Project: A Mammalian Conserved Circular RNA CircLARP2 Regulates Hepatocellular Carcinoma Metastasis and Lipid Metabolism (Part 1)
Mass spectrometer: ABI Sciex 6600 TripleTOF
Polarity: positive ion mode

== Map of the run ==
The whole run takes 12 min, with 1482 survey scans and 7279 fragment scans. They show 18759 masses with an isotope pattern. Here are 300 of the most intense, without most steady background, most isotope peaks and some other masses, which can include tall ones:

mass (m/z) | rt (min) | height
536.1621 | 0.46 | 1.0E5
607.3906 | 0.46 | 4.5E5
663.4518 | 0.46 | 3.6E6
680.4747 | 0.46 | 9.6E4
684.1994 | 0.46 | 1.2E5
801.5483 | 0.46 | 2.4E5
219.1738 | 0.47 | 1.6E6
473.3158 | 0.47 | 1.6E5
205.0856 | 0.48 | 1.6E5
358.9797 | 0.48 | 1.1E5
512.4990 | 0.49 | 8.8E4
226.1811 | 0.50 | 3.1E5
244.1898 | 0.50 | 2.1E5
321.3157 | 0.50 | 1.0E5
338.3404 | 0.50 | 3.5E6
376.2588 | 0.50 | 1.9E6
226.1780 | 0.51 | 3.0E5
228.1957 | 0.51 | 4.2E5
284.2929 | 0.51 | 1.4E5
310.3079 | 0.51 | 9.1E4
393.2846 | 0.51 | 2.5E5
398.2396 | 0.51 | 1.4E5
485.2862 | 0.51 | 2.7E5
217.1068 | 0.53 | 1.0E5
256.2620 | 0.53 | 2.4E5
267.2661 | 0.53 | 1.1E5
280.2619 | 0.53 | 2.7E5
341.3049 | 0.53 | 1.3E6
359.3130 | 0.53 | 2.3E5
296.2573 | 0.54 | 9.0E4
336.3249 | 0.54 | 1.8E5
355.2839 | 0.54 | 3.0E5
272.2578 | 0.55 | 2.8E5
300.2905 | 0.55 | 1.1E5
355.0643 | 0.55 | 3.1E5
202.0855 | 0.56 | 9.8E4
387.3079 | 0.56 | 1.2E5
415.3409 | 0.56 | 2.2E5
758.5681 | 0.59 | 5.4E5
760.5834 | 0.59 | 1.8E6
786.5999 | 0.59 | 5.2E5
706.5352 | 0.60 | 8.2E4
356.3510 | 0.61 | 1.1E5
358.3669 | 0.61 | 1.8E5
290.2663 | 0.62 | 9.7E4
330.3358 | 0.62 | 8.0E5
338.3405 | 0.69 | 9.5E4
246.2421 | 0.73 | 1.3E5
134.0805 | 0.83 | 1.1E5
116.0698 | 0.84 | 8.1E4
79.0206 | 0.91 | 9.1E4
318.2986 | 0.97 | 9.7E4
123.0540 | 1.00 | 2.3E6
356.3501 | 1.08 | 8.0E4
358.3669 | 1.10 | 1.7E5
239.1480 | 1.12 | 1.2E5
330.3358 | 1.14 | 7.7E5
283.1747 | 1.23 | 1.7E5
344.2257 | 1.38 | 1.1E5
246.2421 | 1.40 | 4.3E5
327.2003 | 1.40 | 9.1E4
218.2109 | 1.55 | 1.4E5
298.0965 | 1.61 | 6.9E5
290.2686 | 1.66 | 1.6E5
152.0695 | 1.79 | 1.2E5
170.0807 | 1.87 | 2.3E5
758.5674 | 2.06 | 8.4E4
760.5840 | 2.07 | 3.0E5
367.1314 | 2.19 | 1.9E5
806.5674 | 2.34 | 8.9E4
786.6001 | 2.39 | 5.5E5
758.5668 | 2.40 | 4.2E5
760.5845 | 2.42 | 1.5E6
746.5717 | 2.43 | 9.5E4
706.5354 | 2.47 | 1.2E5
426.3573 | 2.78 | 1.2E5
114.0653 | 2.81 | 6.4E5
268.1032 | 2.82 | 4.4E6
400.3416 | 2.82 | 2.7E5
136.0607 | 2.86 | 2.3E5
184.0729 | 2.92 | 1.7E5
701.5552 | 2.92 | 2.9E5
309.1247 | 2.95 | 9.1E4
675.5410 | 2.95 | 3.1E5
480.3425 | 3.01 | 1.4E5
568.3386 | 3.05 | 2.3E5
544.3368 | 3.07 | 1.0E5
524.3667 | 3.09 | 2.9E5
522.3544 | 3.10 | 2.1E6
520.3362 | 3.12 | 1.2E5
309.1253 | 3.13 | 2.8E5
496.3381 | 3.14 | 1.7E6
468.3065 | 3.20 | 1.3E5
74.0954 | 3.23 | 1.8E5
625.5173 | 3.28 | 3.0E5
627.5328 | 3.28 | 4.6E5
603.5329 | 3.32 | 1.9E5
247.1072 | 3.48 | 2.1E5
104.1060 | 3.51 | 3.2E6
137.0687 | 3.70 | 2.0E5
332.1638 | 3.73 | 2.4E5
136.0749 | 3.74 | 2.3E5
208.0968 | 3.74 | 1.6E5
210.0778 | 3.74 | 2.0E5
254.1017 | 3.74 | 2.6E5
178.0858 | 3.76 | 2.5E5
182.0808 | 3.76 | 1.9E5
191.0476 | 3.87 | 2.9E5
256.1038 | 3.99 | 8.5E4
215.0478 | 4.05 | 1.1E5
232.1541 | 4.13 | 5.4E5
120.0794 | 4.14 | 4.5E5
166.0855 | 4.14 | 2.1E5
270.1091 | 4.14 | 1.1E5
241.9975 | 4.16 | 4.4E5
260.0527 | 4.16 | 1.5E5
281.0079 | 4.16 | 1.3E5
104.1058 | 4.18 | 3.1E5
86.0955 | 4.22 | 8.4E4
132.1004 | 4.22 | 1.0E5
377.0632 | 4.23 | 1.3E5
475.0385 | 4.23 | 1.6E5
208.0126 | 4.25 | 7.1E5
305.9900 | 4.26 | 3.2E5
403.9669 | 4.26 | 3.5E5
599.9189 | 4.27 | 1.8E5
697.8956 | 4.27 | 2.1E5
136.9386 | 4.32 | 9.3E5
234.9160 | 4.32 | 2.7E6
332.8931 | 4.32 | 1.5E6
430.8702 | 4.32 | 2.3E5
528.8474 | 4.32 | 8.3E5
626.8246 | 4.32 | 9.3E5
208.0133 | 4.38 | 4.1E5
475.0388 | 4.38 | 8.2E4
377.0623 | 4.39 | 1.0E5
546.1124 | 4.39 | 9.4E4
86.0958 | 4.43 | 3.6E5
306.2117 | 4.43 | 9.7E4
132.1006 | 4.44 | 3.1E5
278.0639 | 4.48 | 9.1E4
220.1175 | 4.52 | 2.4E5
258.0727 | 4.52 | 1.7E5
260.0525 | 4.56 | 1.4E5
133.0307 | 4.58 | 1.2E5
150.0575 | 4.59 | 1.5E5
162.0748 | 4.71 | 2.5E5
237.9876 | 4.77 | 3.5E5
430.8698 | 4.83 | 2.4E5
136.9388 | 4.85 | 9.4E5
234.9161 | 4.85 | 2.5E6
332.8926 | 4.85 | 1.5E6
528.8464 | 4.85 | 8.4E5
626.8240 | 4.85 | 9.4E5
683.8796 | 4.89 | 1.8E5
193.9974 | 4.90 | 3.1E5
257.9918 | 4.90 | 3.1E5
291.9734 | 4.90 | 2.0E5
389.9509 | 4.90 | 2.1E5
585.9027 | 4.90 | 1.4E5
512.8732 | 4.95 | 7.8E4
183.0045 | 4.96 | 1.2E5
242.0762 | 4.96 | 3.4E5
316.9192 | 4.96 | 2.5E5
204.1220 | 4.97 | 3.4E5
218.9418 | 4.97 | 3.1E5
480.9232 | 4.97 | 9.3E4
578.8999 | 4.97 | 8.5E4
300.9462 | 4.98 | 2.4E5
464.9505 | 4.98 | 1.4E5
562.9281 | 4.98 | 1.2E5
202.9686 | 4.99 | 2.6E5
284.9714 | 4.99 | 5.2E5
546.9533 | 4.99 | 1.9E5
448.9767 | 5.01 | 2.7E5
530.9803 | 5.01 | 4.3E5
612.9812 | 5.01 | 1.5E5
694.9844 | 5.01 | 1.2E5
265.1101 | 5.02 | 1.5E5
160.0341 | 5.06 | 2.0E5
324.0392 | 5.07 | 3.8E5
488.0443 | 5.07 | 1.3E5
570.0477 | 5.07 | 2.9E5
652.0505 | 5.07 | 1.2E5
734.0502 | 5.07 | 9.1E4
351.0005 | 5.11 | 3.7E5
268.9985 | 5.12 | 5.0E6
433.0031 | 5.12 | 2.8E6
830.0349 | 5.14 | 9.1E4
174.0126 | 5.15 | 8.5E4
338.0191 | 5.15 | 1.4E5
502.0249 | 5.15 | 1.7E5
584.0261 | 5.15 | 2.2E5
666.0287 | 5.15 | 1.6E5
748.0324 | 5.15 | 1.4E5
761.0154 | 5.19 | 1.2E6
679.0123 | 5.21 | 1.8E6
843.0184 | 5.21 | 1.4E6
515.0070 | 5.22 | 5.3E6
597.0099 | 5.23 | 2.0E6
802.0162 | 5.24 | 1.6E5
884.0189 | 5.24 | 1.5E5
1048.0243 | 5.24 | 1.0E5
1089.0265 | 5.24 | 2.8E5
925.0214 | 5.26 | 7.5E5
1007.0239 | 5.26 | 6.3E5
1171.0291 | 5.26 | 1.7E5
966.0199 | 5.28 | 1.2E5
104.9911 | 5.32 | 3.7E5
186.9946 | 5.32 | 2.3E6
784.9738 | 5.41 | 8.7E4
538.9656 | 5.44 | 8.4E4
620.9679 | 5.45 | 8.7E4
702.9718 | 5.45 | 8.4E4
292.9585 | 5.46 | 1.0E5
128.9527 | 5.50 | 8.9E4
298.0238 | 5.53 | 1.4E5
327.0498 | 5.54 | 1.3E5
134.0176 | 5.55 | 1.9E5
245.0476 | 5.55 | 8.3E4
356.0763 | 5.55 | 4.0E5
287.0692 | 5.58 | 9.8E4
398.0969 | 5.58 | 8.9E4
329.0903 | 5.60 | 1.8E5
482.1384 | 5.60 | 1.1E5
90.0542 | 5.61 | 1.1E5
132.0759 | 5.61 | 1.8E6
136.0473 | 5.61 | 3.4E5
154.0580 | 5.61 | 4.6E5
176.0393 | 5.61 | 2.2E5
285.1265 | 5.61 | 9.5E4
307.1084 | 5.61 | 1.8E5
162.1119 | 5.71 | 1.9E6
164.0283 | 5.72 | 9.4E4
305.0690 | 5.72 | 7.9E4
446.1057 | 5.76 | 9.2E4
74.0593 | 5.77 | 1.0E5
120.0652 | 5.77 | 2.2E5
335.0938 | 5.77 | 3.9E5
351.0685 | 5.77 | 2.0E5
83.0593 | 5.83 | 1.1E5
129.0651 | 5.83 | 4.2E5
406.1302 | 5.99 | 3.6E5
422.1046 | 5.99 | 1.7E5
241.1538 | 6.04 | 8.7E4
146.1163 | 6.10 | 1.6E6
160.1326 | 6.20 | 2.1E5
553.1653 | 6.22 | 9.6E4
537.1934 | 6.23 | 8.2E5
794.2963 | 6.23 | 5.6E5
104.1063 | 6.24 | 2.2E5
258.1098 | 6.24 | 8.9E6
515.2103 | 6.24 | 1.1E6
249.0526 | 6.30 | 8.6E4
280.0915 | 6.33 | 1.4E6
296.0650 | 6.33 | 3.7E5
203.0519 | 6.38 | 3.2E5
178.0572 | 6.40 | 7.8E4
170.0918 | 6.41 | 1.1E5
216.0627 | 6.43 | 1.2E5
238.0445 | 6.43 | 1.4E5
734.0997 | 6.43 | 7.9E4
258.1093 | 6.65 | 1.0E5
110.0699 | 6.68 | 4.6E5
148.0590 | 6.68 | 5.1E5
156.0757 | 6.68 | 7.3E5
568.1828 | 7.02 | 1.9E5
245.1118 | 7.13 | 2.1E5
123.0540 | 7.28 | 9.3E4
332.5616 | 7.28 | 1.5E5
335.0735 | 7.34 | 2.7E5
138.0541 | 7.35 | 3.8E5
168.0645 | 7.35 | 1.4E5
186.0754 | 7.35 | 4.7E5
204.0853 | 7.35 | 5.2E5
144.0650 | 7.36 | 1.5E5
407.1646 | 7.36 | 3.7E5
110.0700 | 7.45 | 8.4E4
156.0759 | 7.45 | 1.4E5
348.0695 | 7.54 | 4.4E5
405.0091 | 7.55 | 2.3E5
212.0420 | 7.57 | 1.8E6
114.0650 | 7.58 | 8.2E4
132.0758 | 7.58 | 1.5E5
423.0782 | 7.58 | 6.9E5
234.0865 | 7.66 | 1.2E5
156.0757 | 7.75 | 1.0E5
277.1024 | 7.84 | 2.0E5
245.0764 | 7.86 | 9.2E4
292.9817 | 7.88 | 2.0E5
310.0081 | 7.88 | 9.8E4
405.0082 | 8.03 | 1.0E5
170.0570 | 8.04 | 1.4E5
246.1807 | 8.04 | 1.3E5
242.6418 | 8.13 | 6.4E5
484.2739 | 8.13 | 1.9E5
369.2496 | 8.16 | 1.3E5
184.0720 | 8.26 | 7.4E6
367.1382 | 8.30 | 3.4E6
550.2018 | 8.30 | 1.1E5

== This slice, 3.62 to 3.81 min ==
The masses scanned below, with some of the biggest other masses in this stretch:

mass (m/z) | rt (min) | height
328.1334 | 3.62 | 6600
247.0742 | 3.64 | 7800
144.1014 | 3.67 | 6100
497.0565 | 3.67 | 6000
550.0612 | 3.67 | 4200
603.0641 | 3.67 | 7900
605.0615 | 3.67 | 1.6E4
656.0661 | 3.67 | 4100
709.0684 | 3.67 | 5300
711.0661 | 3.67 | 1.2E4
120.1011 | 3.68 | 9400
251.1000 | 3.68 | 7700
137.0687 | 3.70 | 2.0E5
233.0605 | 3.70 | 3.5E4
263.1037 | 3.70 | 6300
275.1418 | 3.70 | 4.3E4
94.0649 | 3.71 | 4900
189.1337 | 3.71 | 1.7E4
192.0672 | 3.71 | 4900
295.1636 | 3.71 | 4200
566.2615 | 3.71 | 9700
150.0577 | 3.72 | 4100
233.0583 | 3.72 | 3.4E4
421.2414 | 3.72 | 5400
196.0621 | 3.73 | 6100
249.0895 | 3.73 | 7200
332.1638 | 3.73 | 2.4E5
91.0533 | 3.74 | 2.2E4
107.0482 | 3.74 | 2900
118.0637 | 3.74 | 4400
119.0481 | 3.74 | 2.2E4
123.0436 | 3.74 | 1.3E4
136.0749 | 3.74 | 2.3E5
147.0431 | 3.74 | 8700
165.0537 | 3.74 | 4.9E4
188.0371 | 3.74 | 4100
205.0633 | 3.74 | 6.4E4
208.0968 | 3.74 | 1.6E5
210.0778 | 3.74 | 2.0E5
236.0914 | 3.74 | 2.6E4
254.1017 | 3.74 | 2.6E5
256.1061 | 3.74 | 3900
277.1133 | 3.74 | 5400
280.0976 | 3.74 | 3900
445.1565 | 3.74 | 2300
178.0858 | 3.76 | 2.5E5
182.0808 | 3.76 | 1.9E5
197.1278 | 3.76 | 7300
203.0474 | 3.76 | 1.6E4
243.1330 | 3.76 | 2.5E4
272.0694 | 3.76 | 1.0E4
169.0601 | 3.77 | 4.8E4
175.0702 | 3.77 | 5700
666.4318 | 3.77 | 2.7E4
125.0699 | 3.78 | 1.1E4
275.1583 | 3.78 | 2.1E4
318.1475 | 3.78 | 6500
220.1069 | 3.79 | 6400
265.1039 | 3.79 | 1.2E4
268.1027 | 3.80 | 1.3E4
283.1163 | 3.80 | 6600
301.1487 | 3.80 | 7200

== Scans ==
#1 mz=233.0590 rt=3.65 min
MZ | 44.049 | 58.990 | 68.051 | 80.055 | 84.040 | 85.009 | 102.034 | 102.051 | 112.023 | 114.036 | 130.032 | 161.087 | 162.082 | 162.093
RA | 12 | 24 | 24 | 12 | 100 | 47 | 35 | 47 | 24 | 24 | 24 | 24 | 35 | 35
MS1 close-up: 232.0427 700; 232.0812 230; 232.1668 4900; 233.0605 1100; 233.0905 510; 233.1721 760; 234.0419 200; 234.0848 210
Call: The ion is C8H13N2O4S+. This scan alone may not settle the call. The spectrum may be mixed.

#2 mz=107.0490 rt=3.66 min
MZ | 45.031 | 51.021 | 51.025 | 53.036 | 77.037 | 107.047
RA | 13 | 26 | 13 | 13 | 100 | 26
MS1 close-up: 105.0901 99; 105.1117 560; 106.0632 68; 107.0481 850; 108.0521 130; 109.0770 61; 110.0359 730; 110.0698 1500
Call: Best ion formula, uncertain: C7H7O+. Possibly formed in the source.

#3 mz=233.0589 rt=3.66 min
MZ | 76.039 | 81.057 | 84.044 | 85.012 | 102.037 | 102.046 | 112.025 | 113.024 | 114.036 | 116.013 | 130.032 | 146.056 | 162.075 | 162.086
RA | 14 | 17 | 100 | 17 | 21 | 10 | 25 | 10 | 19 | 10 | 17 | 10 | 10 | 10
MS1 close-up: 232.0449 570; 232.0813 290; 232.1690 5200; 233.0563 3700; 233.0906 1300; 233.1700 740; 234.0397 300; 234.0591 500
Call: The ion is C8H13N2O4S+. Confidence 0.93. Likely class: Carboxylic acids and derivatives.
Peak formulas, by exact mass: 76.039 = C2H6NO2+ | 84.044 = C4H6NO+ | 102.037 = C4H8NS+ | 113.024 = C5H5O3+ | 114.036 = C5H8NS+ | 130.032 = C5H8NOS+ | 162.075 = C6H12NO4+ (C2HNS lost)

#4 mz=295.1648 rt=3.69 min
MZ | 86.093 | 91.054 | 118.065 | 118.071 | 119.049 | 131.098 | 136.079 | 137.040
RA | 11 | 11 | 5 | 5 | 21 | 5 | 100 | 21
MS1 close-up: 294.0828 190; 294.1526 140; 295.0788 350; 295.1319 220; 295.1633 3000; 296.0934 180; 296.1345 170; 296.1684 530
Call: The ion is C15H23N2O4+. This scan alone may not settle the call. Some main peaks are unassigned, so the spectrum may be mixed.

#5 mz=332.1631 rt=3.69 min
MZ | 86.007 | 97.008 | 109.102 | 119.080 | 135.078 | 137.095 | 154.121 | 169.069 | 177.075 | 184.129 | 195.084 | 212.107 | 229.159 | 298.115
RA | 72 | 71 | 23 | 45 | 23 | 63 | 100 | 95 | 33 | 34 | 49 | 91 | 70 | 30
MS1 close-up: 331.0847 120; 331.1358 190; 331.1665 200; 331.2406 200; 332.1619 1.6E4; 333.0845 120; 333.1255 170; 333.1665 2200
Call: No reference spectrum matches. Ranked ion formulas (unconfirmed): C14H26N3O4S+ 0.41. By mass alone: 109.102 C8H13+.

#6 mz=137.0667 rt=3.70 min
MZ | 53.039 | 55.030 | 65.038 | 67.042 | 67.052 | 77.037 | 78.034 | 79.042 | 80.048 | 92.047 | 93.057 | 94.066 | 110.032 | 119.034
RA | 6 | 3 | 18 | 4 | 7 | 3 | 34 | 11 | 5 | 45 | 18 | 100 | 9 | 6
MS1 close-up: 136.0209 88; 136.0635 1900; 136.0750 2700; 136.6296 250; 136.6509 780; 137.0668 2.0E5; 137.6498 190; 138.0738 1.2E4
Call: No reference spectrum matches. No confident formula.

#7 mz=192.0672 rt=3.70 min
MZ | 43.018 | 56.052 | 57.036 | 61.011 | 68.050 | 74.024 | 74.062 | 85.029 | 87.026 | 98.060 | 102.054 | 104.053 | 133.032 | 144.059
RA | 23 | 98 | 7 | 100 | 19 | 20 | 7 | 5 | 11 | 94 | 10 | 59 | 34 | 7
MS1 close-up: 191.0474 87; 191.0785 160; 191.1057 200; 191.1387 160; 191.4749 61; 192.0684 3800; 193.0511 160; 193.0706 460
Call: [M+H]+ of N-acetyl-dl-methionine (C7H13NO3S); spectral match. C(CC(NC(C)=O)C(=O)O)SC. (Organic acids and derivatives > Carboxylic acids and derivatives).
Peak formulas, by exact mass: 43.018 = C2H3O+ | 61.011 = C2H5S+ | 68.050 = C4H6N+ | 74.024 = C2H4NO2+ | 85.029 = C4H5O2+ | 87.026 = C4H7S+ | 98.060 = C5H8NO+ (C2H6O2S lost) | 102.054 = C4H8NO2+ (C3H6OS lost) | 104.053 = C4H10NS+ (C3H4O3 lost) | 133.032 = C5H9O2S+ (piece *C(CCSC)C(=O)O)

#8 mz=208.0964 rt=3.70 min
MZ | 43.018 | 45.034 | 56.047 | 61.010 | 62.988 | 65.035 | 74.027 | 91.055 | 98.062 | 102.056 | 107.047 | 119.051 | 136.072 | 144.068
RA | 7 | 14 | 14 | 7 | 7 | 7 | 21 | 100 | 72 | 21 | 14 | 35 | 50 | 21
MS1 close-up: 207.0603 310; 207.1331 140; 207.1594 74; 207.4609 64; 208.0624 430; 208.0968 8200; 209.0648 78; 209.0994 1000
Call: The ion is C11H14NO3+. This scan alone may not settle the call.

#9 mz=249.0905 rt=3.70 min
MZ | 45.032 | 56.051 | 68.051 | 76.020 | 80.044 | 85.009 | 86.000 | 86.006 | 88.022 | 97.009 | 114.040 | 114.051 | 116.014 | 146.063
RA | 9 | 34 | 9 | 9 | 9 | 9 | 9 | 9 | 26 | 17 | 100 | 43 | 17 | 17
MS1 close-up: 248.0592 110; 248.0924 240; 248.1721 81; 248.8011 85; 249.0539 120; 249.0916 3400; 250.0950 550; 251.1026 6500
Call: Best ion formula, uncertain: C9H17N2O4S+. This scan alone may not settle the call.

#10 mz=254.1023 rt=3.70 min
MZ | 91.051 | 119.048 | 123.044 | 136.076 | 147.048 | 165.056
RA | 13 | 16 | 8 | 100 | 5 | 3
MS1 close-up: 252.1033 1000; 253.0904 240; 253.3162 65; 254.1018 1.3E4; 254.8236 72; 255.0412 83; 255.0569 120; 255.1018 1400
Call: Tentatively N-Lactoyl-tyrosine (N-Lac-Tyr), CC(O)C(=O)NC(Cc1ccc(O)cc1)C(=O)O (C12H15NO5, [M+H]+). Confidence 0.67. Likely class: Carboxylic acids and derivatives.
Possible structures for C12H15NO5 [M+H]+ (probability): N-Lactoyl-tyrosine (N-Lac-Tyr), CC(O)C(=O)NC(Cc1ccc(O)cc1)C(=O)O, p=0.67 | something else, p=0.33
Peak formulas, by exact mass: 119.048 = C8H7O+ | 123.044 = C7H7O2+ | 136.076 = C8H10NO+

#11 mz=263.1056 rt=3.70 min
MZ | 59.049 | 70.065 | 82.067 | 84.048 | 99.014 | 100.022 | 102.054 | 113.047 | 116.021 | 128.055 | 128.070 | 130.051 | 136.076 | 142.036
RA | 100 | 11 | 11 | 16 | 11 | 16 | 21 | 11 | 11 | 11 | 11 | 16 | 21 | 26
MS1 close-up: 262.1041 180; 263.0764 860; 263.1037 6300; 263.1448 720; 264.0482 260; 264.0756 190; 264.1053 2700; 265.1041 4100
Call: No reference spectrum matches. Ranked ion formulas (unconfirmed): C10H19N2O4S+ 0.33. By mass alone: 102.054 C4H8NO2+, 70.065 C4H8N+, 59.049 C3H7O+.

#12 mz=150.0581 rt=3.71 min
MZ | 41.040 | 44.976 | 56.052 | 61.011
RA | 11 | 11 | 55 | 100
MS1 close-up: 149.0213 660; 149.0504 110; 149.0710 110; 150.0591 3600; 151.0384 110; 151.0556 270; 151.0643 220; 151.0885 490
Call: The ion is C5H12NO2S+. Confidence 1.00. Likely class: Carboxylic acids and derivatives.
Peak formulas, by exact mass: 41.040 = C3H5+ | 61.011 = C2H5S+ (C3H7NO2 lost)

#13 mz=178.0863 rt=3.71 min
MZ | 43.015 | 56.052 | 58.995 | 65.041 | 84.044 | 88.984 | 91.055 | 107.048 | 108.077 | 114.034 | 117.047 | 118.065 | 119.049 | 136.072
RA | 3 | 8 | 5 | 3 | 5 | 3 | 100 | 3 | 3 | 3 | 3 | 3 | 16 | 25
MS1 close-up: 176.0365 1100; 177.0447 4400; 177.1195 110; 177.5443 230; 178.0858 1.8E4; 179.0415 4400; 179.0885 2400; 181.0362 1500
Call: The ion is C10H12NO2+. Confidence 1.00.
Peak formulas, by exact mass: 84.044 = C4H6NO+ (C6H6O lost) | 91.055 = C7H7+ (C3H5NO2 lost) | 119.049 = C8H7O+ (C2H5NO lost)

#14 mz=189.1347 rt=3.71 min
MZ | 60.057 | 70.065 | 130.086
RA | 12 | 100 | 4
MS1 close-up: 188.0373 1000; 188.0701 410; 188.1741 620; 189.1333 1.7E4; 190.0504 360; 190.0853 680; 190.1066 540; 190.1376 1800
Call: Likely formula C7H16N4O2 ([M+H]+, ion C7H17N4O2+). Confidence 1.00. Likely class: Carboxylic acids and derivatives.
Possible structures for C7H16N4O2 [M+H]+ (probability): Arginine methyl ester, COC(=O)C(N)CCCN=C(N)N, p=0.11 | something else, p=0.89
Peak formulas, by exact mass: 70.065 = C4H8N+

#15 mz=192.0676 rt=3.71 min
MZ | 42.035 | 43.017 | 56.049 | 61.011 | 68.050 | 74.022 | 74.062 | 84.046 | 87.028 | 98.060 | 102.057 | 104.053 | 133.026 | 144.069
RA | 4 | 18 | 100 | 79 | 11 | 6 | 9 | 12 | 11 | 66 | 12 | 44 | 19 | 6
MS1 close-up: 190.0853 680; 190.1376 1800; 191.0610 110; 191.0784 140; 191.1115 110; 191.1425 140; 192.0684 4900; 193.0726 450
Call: [M+H]+, C7H13NO3S, N(C(C)=O)C(CCSC)C(=O)O, N-acetyl-dl-methionine [level 2]. Class: Organic acids and derivatives > Carboxylic acids and derivatives.
Peak formulas, by exact mass: 43.017 = C2H3O+ | 56.049 = C3H6N+ | 61.011 = C2H5S+ | 68.050 = C4H6N+ | 84.046 = C4H6NO+ | 98.060 = C5H8NO+ (C2H6O2S lost) | 104.053 = C4H10NS+ (C3H4O3 lost)

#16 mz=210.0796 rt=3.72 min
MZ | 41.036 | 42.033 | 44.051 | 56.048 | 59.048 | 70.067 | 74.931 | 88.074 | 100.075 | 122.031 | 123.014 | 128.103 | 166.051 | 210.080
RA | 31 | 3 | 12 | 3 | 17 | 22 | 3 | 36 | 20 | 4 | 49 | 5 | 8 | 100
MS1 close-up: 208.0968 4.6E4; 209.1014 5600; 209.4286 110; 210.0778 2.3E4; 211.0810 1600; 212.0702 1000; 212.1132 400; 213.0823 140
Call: Best ion formula, uncertain: C7H16NO4S+. This scan alone may not settle the call.

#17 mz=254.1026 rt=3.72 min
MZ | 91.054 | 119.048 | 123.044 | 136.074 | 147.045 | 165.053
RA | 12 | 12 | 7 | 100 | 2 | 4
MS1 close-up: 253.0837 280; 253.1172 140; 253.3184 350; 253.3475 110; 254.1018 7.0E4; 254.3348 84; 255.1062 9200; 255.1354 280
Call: The ion is C12H16NO5+. Confidence 1.00. Likely class: Carboxylic acids and derivatives.
Peak formulas, by exact mass: 91.054 = C7H7+ | 123.044 = C7H7O2+

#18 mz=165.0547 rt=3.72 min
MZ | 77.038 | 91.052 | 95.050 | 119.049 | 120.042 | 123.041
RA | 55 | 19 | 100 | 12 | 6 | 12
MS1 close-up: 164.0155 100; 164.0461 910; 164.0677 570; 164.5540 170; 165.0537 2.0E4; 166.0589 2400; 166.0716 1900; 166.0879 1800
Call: The ion is C9H9O3+. Confidence 1.00.
Peak formulas, by exact mass: 77.038 = C6H5+ (C3H4O3 lost) | 95.050 = C6H7O+ (C3H2O2 lost) | 119.049 = C8H7O+ (CH2O2 lost)

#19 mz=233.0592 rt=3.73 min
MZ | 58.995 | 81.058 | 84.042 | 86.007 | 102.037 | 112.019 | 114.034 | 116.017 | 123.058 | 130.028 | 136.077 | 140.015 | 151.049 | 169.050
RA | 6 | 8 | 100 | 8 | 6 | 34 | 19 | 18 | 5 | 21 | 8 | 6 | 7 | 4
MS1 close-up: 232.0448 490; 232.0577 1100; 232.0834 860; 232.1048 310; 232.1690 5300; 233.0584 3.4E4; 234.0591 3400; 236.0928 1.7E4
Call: The ion is C8H13N2O4S+.

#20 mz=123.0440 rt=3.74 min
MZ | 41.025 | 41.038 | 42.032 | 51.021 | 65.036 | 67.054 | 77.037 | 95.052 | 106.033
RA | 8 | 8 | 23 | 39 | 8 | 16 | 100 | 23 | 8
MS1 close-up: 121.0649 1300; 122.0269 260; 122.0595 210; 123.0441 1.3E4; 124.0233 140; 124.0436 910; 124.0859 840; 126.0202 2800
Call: The ion is C7H7O2+. Possibly formed in the source.

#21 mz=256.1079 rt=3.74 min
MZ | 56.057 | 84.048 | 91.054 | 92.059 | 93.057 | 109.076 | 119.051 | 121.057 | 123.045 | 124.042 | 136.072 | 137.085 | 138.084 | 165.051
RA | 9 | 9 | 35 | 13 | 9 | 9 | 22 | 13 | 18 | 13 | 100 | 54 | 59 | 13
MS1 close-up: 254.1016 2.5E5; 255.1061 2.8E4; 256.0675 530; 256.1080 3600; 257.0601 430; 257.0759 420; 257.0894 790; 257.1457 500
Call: Best ion formula, uncertain: C12H16NO5+. The selected precursor is its M+2 isotope peak.

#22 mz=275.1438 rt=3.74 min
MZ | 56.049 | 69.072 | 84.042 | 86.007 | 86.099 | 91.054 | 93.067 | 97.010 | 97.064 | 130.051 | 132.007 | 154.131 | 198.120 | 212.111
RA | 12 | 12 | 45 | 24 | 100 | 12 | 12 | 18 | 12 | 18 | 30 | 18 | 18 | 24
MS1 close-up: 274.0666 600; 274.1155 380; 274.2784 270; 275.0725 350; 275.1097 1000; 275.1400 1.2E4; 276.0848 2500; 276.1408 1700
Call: The ion is C12H23N2O3S+. This scan alone may not settle the call.

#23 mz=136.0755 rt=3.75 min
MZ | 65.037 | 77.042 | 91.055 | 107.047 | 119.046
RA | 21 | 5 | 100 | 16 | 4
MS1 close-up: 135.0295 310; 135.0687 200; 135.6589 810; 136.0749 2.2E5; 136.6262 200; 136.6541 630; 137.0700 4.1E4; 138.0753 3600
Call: Comes out with scan 10, which has this ion among its fragments, so it may be a piece formed before the scan. Going by this scan only: The ion is C8H10NO+. Another ion of the same compound would help confirm this. Confidence 0.98.
Peak formulas, by exact mass: 91.055 = C7H7+ (CH3NO lost)

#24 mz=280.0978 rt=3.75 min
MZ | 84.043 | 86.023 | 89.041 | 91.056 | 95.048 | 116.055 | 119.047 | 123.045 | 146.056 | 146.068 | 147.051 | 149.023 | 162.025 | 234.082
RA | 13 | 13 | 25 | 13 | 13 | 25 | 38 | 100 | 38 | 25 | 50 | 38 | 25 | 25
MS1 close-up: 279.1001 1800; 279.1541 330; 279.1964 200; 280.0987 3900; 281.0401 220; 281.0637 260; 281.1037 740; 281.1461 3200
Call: The ion is C12H19NNaO3S+. Another ion of the same compound would help confirm this. Confidence 0.95.
Peak formulas, by exact mass: 86.023 = C3H4NO2+ | 89.041 = C4H9S+ | 91.056 = C4H11S+ | 119.047 = C6H8NaO+ | 123.045 = C7H7O2+ | 146.056 = C7H9NNaO+ | 149.023 = C8H5O3+

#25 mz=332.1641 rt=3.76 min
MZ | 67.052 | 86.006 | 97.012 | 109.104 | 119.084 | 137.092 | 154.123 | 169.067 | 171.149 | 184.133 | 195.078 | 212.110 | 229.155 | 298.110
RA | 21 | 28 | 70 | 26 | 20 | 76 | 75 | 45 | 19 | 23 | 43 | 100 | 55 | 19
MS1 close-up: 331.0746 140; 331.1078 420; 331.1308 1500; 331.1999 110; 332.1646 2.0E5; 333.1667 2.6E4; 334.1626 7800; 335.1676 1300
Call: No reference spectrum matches. Ranked ion formulas (unconfirmed): C14H26N3O4S+ 0.10.

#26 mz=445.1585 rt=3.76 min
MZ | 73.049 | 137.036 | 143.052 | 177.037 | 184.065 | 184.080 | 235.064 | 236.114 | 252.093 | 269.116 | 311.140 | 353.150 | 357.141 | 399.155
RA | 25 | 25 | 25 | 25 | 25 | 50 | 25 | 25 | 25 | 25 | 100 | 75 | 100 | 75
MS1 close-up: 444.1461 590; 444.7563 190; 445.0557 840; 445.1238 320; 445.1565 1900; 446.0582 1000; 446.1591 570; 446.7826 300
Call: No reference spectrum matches. Ranked ion formulas (unconfirmed): C26H25N2O3S+ 0.15. Mass differences fit CH2O2 to 399.155. The spectrum may be mixed.

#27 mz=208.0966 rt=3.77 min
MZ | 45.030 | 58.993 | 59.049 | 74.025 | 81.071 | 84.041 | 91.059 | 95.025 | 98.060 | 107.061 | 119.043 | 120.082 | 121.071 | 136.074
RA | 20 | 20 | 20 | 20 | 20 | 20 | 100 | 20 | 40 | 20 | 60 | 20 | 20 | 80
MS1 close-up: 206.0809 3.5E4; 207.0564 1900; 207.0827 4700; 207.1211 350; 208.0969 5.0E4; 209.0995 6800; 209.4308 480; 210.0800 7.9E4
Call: Best ion formula, uncertain: C11H14NO3+. Some main peaks are unassigned, so the spectrum may be mixed.

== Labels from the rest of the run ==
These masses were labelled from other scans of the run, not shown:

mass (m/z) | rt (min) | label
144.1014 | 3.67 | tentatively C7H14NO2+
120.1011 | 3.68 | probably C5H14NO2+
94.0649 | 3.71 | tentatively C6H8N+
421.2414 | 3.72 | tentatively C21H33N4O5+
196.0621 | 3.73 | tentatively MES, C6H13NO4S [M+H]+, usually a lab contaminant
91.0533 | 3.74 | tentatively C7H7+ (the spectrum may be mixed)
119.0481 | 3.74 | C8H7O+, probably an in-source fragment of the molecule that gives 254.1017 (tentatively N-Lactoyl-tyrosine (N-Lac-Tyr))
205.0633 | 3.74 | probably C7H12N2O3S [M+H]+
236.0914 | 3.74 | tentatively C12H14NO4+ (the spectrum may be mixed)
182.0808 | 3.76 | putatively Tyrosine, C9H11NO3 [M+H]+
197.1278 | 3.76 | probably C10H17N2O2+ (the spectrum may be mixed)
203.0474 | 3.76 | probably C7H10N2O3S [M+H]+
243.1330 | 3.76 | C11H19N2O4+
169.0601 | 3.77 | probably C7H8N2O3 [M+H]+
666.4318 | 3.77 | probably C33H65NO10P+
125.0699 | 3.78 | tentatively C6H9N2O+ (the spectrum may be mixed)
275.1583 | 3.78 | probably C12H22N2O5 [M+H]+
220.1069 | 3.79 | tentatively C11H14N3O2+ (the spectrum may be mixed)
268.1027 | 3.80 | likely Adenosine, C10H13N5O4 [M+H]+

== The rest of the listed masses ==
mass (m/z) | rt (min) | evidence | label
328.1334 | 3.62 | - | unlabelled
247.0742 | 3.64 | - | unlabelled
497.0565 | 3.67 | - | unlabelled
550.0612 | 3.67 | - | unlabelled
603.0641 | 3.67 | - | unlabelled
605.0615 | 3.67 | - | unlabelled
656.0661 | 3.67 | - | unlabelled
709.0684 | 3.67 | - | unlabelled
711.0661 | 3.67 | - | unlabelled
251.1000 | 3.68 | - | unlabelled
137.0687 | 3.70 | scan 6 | unlabelled
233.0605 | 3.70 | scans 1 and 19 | probably C8H13N2O4S+ (the spectrum may be mixed)
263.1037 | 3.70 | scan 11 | unlabelled
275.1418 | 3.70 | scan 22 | probably C12H23N2O3S+
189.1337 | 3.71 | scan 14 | probably C7H16N4O2 [M+H]+
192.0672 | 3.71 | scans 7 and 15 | putatively N-acetyl-dl-methionine, C7H13NO3S [M+H]+
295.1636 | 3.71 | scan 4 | probably C15H23N2O4+ (the spectrum may be mixed)
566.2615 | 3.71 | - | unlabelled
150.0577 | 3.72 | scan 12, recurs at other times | C5H12NO2S+ (perhaps background, or a peak's tail)
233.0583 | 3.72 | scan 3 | C8H13N2O4S+
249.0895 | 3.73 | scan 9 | tentatively C9H17N2O4S+
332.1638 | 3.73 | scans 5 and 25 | unlabelled
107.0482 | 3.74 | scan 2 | tentatively C7H7O+
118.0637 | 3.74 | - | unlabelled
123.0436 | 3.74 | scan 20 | probably C7H7O2+
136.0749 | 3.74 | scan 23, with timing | C8H10NO+, probably an in-source fragment of the molecule that gives 254.1017 (tentatively N-Lactoyl-tyrosine (N-Lac-Tyr))
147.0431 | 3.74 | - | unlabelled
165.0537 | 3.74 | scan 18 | C9H9O3+
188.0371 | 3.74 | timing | probably [M+H-NH3]+ of the molecule that gives 205.0633 (C7H12N2O3S)
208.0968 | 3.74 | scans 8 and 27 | probably C11H14NO3+
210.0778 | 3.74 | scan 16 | tentatively C7H16NO4S+
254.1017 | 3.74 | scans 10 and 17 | tentatively N-Lactoyl-tyrosine (N-Lac-Tyr), C12H15NO5 [M+H]+
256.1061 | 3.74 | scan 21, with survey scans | probably an isotope peak of 254.1017
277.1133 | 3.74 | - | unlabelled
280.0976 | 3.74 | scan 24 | probably C12H19NNaO3S+
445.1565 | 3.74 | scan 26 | unlabelled
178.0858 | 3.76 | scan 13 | C10H12NO2+
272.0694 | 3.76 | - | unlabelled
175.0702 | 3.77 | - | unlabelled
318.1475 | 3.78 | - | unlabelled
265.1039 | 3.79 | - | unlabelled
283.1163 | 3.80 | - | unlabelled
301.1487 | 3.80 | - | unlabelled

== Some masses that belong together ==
- At 3.74 min, 3 masses probably come from one molecule, tentatively N-Lactoyl-tyrosine (N-Lac-Tyr) (C12H15NO5): 254.1017 [M+H]+, 119.0481 fragment and 136.0749 fragment.
- At 3.74 min, 2 masses probably come from one molecule, C7H12N2O3S: 205.0633 [M+H]+ and 188.0371 [M+H-NH3]+.